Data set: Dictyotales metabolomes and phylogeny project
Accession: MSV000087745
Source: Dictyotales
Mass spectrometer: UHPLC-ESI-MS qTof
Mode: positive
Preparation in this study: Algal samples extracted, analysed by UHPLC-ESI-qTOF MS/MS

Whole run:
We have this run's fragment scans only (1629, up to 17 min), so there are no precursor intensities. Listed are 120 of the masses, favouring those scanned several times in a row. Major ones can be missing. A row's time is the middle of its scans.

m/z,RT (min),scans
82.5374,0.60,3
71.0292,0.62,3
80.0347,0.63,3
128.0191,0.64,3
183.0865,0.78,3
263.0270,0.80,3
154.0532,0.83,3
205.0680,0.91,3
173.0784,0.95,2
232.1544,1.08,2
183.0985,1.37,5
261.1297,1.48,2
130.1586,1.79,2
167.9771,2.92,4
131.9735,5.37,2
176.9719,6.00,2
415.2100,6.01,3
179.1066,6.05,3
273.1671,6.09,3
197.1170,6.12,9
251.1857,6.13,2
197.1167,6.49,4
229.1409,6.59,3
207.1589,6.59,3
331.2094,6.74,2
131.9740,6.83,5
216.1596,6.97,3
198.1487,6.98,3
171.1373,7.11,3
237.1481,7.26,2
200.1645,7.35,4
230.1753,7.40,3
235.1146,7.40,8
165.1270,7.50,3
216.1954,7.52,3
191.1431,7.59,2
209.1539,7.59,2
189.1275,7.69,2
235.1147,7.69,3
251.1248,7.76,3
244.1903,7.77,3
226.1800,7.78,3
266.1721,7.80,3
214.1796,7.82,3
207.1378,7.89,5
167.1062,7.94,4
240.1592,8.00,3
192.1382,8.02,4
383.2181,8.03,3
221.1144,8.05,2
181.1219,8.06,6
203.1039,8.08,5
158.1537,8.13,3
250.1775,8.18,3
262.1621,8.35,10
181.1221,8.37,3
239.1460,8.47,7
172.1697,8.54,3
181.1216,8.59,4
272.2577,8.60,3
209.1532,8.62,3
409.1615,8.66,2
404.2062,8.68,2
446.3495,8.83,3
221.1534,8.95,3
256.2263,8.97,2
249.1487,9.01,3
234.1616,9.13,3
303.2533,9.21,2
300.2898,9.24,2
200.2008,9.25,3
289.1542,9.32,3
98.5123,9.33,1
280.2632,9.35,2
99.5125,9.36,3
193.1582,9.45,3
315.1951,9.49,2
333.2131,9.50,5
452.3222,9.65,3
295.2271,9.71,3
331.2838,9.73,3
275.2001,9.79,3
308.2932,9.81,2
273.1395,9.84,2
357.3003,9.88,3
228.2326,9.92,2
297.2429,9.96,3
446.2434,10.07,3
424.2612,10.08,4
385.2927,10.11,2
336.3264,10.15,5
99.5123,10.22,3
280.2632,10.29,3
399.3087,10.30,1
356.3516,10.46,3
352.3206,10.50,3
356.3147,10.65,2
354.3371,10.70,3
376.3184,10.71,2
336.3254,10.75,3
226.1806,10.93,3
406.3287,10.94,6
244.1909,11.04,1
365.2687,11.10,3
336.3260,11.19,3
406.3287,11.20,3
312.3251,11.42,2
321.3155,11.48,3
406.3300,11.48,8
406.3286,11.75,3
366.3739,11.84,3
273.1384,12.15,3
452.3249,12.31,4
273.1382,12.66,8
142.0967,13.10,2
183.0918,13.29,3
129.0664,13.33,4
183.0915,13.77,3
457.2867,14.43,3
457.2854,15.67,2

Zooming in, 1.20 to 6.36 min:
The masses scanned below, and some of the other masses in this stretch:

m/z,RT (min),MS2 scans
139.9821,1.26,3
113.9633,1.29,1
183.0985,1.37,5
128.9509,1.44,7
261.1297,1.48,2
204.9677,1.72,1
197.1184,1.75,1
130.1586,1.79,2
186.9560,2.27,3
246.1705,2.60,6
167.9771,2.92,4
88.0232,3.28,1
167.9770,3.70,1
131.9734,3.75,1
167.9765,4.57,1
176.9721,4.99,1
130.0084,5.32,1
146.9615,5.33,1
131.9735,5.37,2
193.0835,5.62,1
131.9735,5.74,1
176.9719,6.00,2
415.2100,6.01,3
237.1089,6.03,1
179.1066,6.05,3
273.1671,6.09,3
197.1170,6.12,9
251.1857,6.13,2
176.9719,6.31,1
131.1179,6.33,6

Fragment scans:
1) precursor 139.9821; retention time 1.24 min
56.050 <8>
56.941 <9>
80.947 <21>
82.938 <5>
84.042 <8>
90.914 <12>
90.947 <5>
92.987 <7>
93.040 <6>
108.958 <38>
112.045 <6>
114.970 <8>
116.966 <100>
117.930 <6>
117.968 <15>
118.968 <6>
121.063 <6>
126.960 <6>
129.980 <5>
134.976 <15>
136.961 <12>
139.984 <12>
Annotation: Likely inorganic or metal-containing ion. (p = 0.65)

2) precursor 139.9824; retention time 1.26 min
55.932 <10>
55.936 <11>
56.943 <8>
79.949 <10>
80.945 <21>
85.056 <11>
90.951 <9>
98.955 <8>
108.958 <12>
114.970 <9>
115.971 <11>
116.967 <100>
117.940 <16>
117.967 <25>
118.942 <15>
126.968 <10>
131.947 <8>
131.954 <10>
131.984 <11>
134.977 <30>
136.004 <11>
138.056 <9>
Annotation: Likely inorganic or metal-containing ion. (p = 0.65)

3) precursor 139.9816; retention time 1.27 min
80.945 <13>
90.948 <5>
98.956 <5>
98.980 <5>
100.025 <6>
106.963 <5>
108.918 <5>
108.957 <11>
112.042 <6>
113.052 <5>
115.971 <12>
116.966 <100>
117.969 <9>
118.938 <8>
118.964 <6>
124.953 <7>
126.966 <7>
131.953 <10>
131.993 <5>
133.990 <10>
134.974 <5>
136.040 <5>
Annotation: Likely inorganic or metal-containing ion. (p = 0.65)

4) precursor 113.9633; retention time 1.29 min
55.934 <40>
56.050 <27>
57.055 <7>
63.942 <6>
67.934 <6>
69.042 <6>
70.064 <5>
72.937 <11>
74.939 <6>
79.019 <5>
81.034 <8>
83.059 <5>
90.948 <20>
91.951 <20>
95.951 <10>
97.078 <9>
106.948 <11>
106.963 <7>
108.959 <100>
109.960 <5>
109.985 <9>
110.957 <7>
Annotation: Likely inorganic or metal-containing ion. (p = 0.65)

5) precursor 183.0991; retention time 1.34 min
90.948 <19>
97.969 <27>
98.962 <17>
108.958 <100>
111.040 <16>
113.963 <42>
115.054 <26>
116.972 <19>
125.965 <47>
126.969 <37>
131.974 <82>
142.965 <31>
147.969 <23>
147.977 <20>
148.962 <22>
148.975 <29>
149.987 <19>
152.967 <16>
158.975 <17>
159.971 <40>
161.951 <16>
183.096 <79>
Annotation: No confident formula. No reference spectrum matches.

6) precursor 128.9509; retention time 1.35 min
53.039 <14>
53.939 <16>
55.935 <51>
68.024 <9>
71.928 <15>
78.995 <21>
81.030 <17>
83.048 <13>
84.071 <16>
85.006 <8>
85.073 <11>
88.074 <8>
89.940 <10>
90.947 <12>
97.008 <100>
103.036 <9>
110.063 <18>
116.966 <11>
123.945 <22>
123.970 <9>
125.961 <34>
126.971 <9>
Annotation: Tentative composition C2H3Cl2O2+. A better scan would help confirm this. Some main peaks are unassigned, so the spectrum may be mixed.

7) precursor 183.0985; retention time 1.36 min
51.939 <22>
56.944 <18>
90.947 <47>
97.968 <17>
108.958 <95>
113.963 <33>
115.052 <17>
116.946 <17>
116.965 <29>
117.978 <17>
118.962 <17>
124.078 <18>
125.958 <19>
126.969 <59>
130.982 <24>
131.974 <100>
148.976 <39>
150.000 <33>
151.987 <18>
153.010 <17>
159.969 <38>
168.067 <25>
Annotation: Tentative composition C6H11N6O+. This spectrum alone may not be enough to confirm it. Some main peaks are unassigned, so the spectrum may be mixed.

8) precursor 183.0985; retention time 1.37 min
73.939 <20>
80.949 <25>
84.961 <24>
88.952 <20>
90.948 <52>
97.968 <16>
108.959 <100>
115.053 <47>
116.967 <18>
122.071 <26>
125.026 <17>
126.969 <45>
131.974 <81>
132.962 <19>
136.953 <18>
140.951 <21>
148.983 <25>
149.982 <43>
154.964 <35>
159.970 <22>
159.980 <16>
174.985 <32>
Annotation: Small ions: 122.071 C6H8N3+. No confident formula. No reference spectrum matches.

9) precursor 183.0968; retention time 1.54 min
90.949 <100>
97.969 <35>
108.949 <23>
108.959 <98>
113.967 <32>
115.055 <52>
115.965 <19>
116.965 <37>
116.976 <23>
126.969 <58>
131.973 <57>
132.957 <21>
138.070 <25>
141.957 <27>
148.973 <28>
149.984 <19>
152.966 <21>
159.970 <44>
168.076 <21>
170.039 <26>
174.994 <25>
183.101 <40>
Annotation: No confident formula. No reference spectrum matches.

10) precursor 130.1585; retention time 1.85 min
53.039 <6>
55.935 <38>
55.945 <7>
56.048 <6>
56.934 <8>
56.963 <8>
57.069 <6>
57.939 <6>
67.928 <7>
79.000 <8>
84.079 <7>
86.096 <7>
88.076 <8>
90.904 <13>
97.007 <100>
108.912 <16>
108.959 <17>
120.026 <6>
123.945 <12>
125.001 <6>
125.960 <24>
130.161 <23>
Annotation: Tentative composition C8H20N+. Some main peaks are unassigned, so the spectrum may be mixed.

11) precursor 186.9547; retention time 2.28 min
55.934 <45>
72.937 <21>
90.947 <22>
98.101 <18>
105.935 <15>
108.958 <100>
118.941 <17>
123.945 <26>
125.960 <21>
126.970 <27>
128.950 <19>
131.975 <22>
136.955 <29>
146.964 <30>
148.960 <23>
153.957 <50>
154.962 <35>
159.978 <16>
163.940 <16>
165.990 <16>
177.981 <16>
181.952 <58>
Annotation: Likely inorganic or metal-containing ion. (p = 0.65)

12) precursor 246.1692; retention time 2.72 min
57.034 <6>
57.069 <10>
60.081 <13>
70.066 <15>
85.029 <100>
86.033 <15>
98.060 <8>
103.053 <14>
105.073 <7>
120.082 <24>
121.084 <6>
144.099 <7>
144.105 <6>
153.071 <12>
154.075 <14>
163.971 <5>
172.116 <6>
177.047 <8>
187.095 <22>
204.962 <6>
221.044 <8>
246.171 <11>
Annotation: The ion is C12H24NO4+. (p = 0.99).
Annotated peaks: m/z 57.034 C3H5O+ | m/z 57.069 C4H9+ | m/z 60.081 C3H10N+ | m/z 70.066 C4H8N+ | m/z 85.029 C4H5O2+ | m/z 98.060 C5H8NO+ | m/z 120.082 C8H10N+ | m/z 246.171 C12H24NO4+ precursor

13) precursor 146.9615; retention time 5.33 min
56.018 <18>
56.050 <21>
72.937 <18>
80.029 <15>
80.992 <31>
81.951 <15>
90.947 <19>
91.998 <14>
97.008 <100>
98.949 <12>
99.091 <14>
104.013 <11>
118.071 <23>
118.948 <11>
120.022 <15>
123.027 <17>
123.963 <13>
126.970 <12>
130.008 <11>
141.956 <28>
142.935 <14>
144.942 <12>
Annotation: No confident formula. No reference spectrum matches.

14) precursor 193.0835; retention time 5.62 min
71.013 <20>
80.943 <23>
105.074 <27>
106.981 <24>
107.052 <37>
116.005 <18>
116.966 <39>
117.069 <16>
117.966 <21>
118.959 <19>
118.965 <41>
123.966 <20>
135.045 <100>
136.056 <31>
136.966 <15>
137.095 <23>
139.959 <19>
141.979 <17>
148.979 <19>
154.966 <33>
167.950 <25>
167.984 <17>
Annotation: Tentative composition C9H14NaO3+. Another ion of the same compound would help confirm this. Some main peaks are unassigned, so the spectrum may be mixed.

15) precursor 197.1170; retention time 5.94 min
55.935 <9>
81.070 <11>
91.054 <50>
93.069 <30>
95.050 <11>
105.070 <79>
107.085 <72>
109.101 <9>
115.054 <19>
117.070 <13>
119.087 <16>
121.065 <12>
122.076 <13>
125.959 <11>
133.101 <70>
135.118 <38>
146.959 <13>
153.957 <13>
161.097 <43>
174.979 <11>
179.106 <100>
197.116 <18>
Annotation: C11H17O3+; most likely C11H16O3 as [M+H]+. No structure assigned. (p = 0.96).
Annotated peaks: m/z 81.070 C6H9+ | m/z 91.054 C7H7+ | m/z 95.050 C6H7O+ | m/z 105.070 C8H9+ loss of C3H8O3 | m/z 107.085 C8H11+ loss of C3H6O3 | m/z 109.101 C8H13+ loss of C3H4O3 | m/z 115.054 C9H7+ | m/z 117.070 C9H9+ | m/z 121.065 C8H9O+ loss of C3H8O2 | m/z 133.101 C10H13+ loss of CH2O2 + H2O | m/z 135.118 C10H15+ loss of CH2O3 | m/z 161.097 C11H13O+ loss of 2 H2O | m/z 179.106 C11H15O2+ loss of H2O | m/z 197.116 C11H17O3+ precursor
Structure candidates for C11H16O3 [M+H]+, most likely first: Loliolide, CC1(C)CC(O)CC2(C)OC(=O)C=C12 48% | 2-hydroxy-8-methyl-10-oxatricyclo[5.4.0.04,8]undecan-9-one, CC12C(=O)OCC3C(O)CC1CCC32 8% | 8-hydroxy-5,5-dimethyl-4-oxatricyclo[5.2.1.02,6]decan-3-one, CC1(C)OC(=O)C2C3CC(O)C(C3)C21 6% | CC(C)(O)C1C2CC3OC(=O)C1C3C2 3% | something else 35%

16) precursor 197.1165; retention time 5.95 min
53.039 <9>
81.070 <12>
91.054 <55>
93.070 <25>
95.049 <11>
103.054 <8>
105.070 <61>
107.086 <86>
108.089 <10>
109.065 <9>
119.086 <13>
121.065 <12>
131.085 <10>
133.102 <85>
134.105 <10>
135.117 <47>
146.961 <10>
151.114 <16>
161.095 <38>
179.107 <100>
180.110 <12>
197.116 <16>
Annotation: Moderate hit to Loliolide, CC1(C)CC(O)CC2(C)OC(=O)C=C12; C11H16O3 as [M+H]+. The formula is firmer than the structure.
Annotated peaks: m/z 81.070 C6H9+ | m/z 91.054 C7H7+ | m/z 93.070 C7H9+ | m/z 95.049 C6H7O+ | m/z 103.054 C8H7+ | m/z 105.070 C8H9+ loss of C3H8O3 | m/z 107.086 C8H11+ loss of C3H6O3 | m/z 109.065 C7H9O+ loss of C4H8O2 | m/z 119.086 C9H11+ loss of C2H6O3 | m/z 121.065 C8H9O+ loss of C3H8O2 | m/z 131.085 C10H11+ | m/z 133.102 C10H13+ loss of CH2O2 + H2O | m/z 135.117 C10H15+ loss of CH2O3 | m/z 161.095 C11H13O+ loss of 2 H2O | m/z 179.107 C11H15O2+ loss of H2O | m/z 197.116 C11H17O3+ precursor

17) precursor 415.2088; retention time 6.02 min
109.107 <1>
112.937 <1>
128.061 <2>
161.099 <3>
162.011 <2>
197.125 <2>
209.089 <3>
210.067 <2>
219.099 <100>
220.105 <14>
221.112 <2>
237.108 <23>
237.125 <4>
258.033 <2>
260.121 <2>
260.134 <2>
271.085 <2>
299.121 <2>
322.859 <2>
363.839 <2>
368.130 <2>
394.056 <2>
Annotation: The ion is C22H32NaO6+. Another ion of the same compound would help confirm this. (p = 0.97).
Annotated peaks: m/z 219.099 C11H16NaO3+

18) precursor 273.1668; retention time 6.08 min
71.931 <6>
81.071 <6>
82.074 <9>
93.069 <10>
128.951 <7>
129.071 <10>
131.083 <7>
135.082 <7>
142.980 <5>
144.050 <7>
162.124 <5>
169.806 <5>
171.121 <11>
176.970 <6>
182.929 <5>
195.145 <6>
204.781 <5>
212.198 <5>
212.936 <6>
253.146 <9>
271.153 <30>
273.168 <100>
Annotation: Small ions: 162.124 C6H16N3O2+, 93.069 C7H9+. No confident formula. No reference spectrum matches.

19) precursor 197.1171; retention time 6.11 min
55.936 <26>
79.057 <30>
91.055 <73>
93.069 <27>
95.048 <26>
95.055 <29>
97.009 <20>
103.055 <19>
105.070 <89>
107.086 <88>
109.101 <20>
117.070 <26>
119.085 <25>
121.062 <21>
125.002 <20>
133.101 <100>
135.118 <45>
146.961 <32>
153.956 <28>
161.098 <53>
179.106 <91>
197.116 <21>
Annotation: C11H17O3+; most likely C11H16O3 as [M+H]+. No structure assigned. (p = 0.96).
Annotated peaks: m/z 91.055 C7H7+ | m/z 93.069 C7H9+ | m/z 95.048 C6H7O+ | m/z 103.055 C8H7+ | m/z 105.070 C8H9+ loss of C3H8O3 | m/z 107.086 C8H11+ loss of C3H6O3 | m/z 109.101 C8H13+ loss of C3H4O3 | m/z 117.070 C9H9+ | m/z 119.085 C9H11+ loss of C2H6O3 | m/z 133.101 C10H13+ loss of CH2O2 + H2O | m/z 179.106 C11H15O2+ loss of H2O | m/z 197.116 C11H17O3+ precursor
Structure candidates for C11H16O3 [M+H]+, most likely first: Loliolide, CC1(C)CC(O)CC2(C)OC(=O)C=C12 48% | 2-hydroxy-8-methyl-10-oxatricyclo[5.4.0.04,8]undecan-9-one, CC12C(=O)OCC3C(O)CC1CCC32 8% | 8-hydroxy-5,5-dimethyl-4-oxatricyclo[5.2.1.02,6]decan-3-one, CC1(C)OC(=O)C2C3CC(O)C(C3)C21 6% | CC(C)(O)C1C2CC3OC(=O)C1C3C2 3% | something else 35%

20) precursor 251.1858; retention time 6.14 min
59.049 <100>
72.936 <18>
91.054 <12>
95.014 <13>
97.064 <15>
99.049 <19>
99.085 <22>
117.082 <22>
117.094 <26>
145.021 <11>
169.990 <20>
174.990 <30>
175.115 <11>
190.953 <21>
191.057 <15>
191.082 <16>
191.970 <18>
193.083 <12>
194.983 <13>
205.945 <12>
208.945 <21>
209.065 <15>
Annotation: Small ions: 59.049 C3H7O+. No confident formula. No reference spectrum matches.

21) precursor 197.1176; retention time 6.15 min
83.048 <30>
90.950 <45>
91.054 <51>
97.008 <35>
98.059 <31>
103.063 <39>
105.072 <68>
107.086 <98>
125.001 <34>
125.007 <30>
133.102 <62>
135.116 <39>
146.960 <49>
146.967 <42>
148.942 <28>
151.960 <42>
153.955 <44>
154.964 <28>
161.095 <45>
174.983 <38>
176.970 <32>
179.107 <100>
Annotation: [M+H]+ of C11H16O3; best candidate, uncertain: Loliolide, CC1(C)CC(O)CC2(C)OC(=O)C=C12. Some main peaks are unassigned, so the spectrum may be mixed.

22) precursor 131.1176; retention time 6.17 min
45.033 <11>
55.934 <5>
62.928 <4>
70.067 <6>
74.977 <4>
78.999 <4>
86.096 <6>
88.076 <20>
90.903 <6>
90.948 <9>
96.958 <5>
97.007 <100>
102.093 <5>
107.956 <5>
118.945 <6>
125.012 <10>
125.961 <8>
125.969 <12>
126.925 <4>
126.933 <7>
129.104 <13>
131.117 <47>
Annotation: C6H15N2O+; most likely C6H14N2O as [M+H]+. No structure assigned. Some main peaks are unassigned, so the spectrum may be mixed.

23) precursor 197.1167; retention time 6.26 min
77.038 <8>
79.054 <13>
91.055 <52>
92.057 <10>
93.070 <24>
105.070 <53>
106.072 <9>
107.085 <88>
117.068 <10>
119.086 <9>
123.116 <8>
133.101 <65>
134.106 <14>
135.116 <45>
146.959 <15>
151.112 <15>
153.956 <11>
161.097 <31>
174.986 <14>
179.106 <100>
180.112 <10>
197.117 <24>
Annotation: Formula C11H16O3, ion [M+H]+. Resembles Loliolide (CC1(C)CC(O)CC2(C)OC(=O)C=C12) but not peak for peak; possibly an isomer. Belongs to Benzofurans.
Annotated peaks: m/z 77.038 C6H5+ | m/z 79.054 C6H7+ | m/z 93.070 C7H9+ | m/z 105.070 C8H9+ loss of C3H8O3 | m/z 107.085 C8H11+ loss of C3H6O3 | m/z 119.086 C9H11+ loss of C2H6O3 | m/z 133.101 C10H13+ loss of CH2O2 + H2O | m/z 135.116 C10H15+ loss of CH2O3 | m/z 151.112 C10H15O+ loss of CH2O2 | m/z 161.097 C11H13O+ loss of 2 H2O | m/z 179.106 C11H15O2+ loss of H2O | m/z 197.117 C11H17O3+ precursor

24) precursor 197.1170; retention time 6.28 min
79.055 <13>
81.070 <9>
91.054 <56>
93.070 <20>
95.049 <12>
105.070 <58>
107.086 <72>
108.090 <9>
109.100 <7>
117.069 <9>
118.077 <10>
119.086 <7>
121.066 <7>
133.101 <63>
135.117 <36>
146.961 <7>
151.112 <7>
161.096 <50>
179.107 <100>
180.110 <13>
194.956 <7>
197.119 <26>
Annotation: Neutral formula C11H16O3 ([M+H]+); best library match Loliolide, SMILES CC1(C)CC(O)CC2(C)OC(=O)C=C12.
Annotated peaks: m/z 79.055 C6H7+ | m/z 81.070 C6H9+ | m/z 91.054 C7H7+ | m/z 93.070 C7H9+ | m/z 95.049 C6H7O+ | m/z 105.070 C8H9+ loss of C3H8O3 | m/z 107.086 C8H11+ loss of C3H6O3 | m/z 119.086 C9H11+ loss of C2H6O3 | m/z 133.101 C10H13+ loss of CH2O2 + H2O | m/z 135.117 C10H15+ loss of CH2O3 | m/z 151.112 C10H15O+ loss of CH2O2 | m/z 161.096 C11H13O+ loss of 2 H2O | m/z 179.107 C11H15O2+ loss of H2O | m/z 197.119 C11H17O3+ precursor

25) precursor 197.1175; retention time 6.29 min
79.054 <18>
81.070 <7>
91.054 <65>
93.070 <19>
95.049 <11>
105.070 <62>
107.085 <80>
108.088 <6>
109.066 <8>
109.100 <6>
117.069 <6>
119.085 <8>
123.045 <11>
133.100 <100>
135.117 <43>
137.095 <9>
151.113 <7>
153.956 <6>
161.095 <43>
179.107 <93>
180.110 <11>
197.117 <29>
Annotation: C11H16O3, seen as [M+H]+. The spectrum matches Loliolide, CC1(C)CC(O)CC2(C)OC(=O)C=C12 (MSI level 2). (Benzofurans).
Annotated peaks: m/z 79.054 C6H7+ | m/z 81.070 C6H9+ | m/z 91.054 C7H7+ | m/z 93.070 C7H9+ | m/z 95.049 C6H7O+ | m/z 105.070 C8H9+ loss of C3H8O3 | m/z 107.085 C8H11+ loss of C3H6O3 | m/z 119.085 C9H11+ loss of C2H6O3 | m/z 133.100 C10H13+ loss of CH2O2 + H2O | m/z 135.117 C10H15+ loss of CH2O3 | m/z 137.095 C9H13O+ loss of C2H4O2 | m/z 161.095 C11H13O+ loss of 2 H2O | m/z 179.107 C11H15O2+ loss of H2O | m/z 197.117 C11H17O3+ precursor

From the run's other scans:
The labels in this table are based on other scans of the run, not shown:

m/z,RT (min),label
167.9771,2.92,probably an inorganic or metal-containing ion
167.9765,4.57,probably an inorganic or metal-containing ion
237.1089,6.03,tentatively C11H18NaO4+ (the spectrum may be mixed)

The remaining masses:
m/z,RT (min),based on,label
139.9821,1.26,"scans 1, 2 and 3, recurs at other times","probably an inorganic or metal-containing ion (perhaps background, or a peak's tail)"
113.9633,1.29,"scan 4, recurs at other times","probably an inorganic or metal-containing ion (perhaps background, or a peak's tail)"
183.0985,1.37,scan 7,tentatively C6H11N6O+ (the spectrum may be mixed)
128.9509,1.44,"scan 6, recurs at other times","tentatively C2H3Cl2O2+ (the spectrum may be mixed) (perhaps background, or a peak's tail)"
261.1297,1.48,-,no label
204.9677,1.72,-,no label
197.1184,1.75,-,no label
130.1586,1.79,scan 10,tentatively C8H20N+ (the spectrum may be mixed)
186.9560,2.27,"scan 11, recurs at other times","probably an inorganic or metal-containing ion (perhaps background, or a peak's tail)"
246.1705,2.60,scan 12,C12H24NO4+
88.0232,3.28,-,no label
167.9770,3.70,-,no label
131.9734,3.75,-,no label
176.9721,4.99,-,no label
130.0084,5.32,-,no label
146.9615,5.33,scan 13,no label
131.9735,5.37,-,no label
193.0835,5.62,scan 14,tentatively C9H14NaO3+ (the spectrum may be mixed)
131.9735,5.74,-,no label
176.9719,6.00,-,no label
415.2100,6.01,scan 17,probably C22H32NaO6+
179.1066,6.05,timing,probably [M+H-H2O]+ of the molecule that gives 197.1170 (putatively Loliolide)
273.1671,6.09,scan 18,no label
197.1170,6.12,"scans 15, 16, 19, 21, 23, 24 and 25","putatively Loliolide, C11H16O3 [M+H]+"
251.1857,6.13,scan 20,no label
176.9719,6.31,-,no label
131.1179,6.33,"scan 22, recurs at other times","probably C6H14N2O [M+H]+ (the spectrum may be mixed) (perhaps background, or a peak's tail)"

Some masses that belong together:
- At 6.12 min, 2 masses probably come from one molecule, putatively Loliolide (C11H16O3): 197.1170 [M+H]+ and 179.1066 [M+H-H2O]+.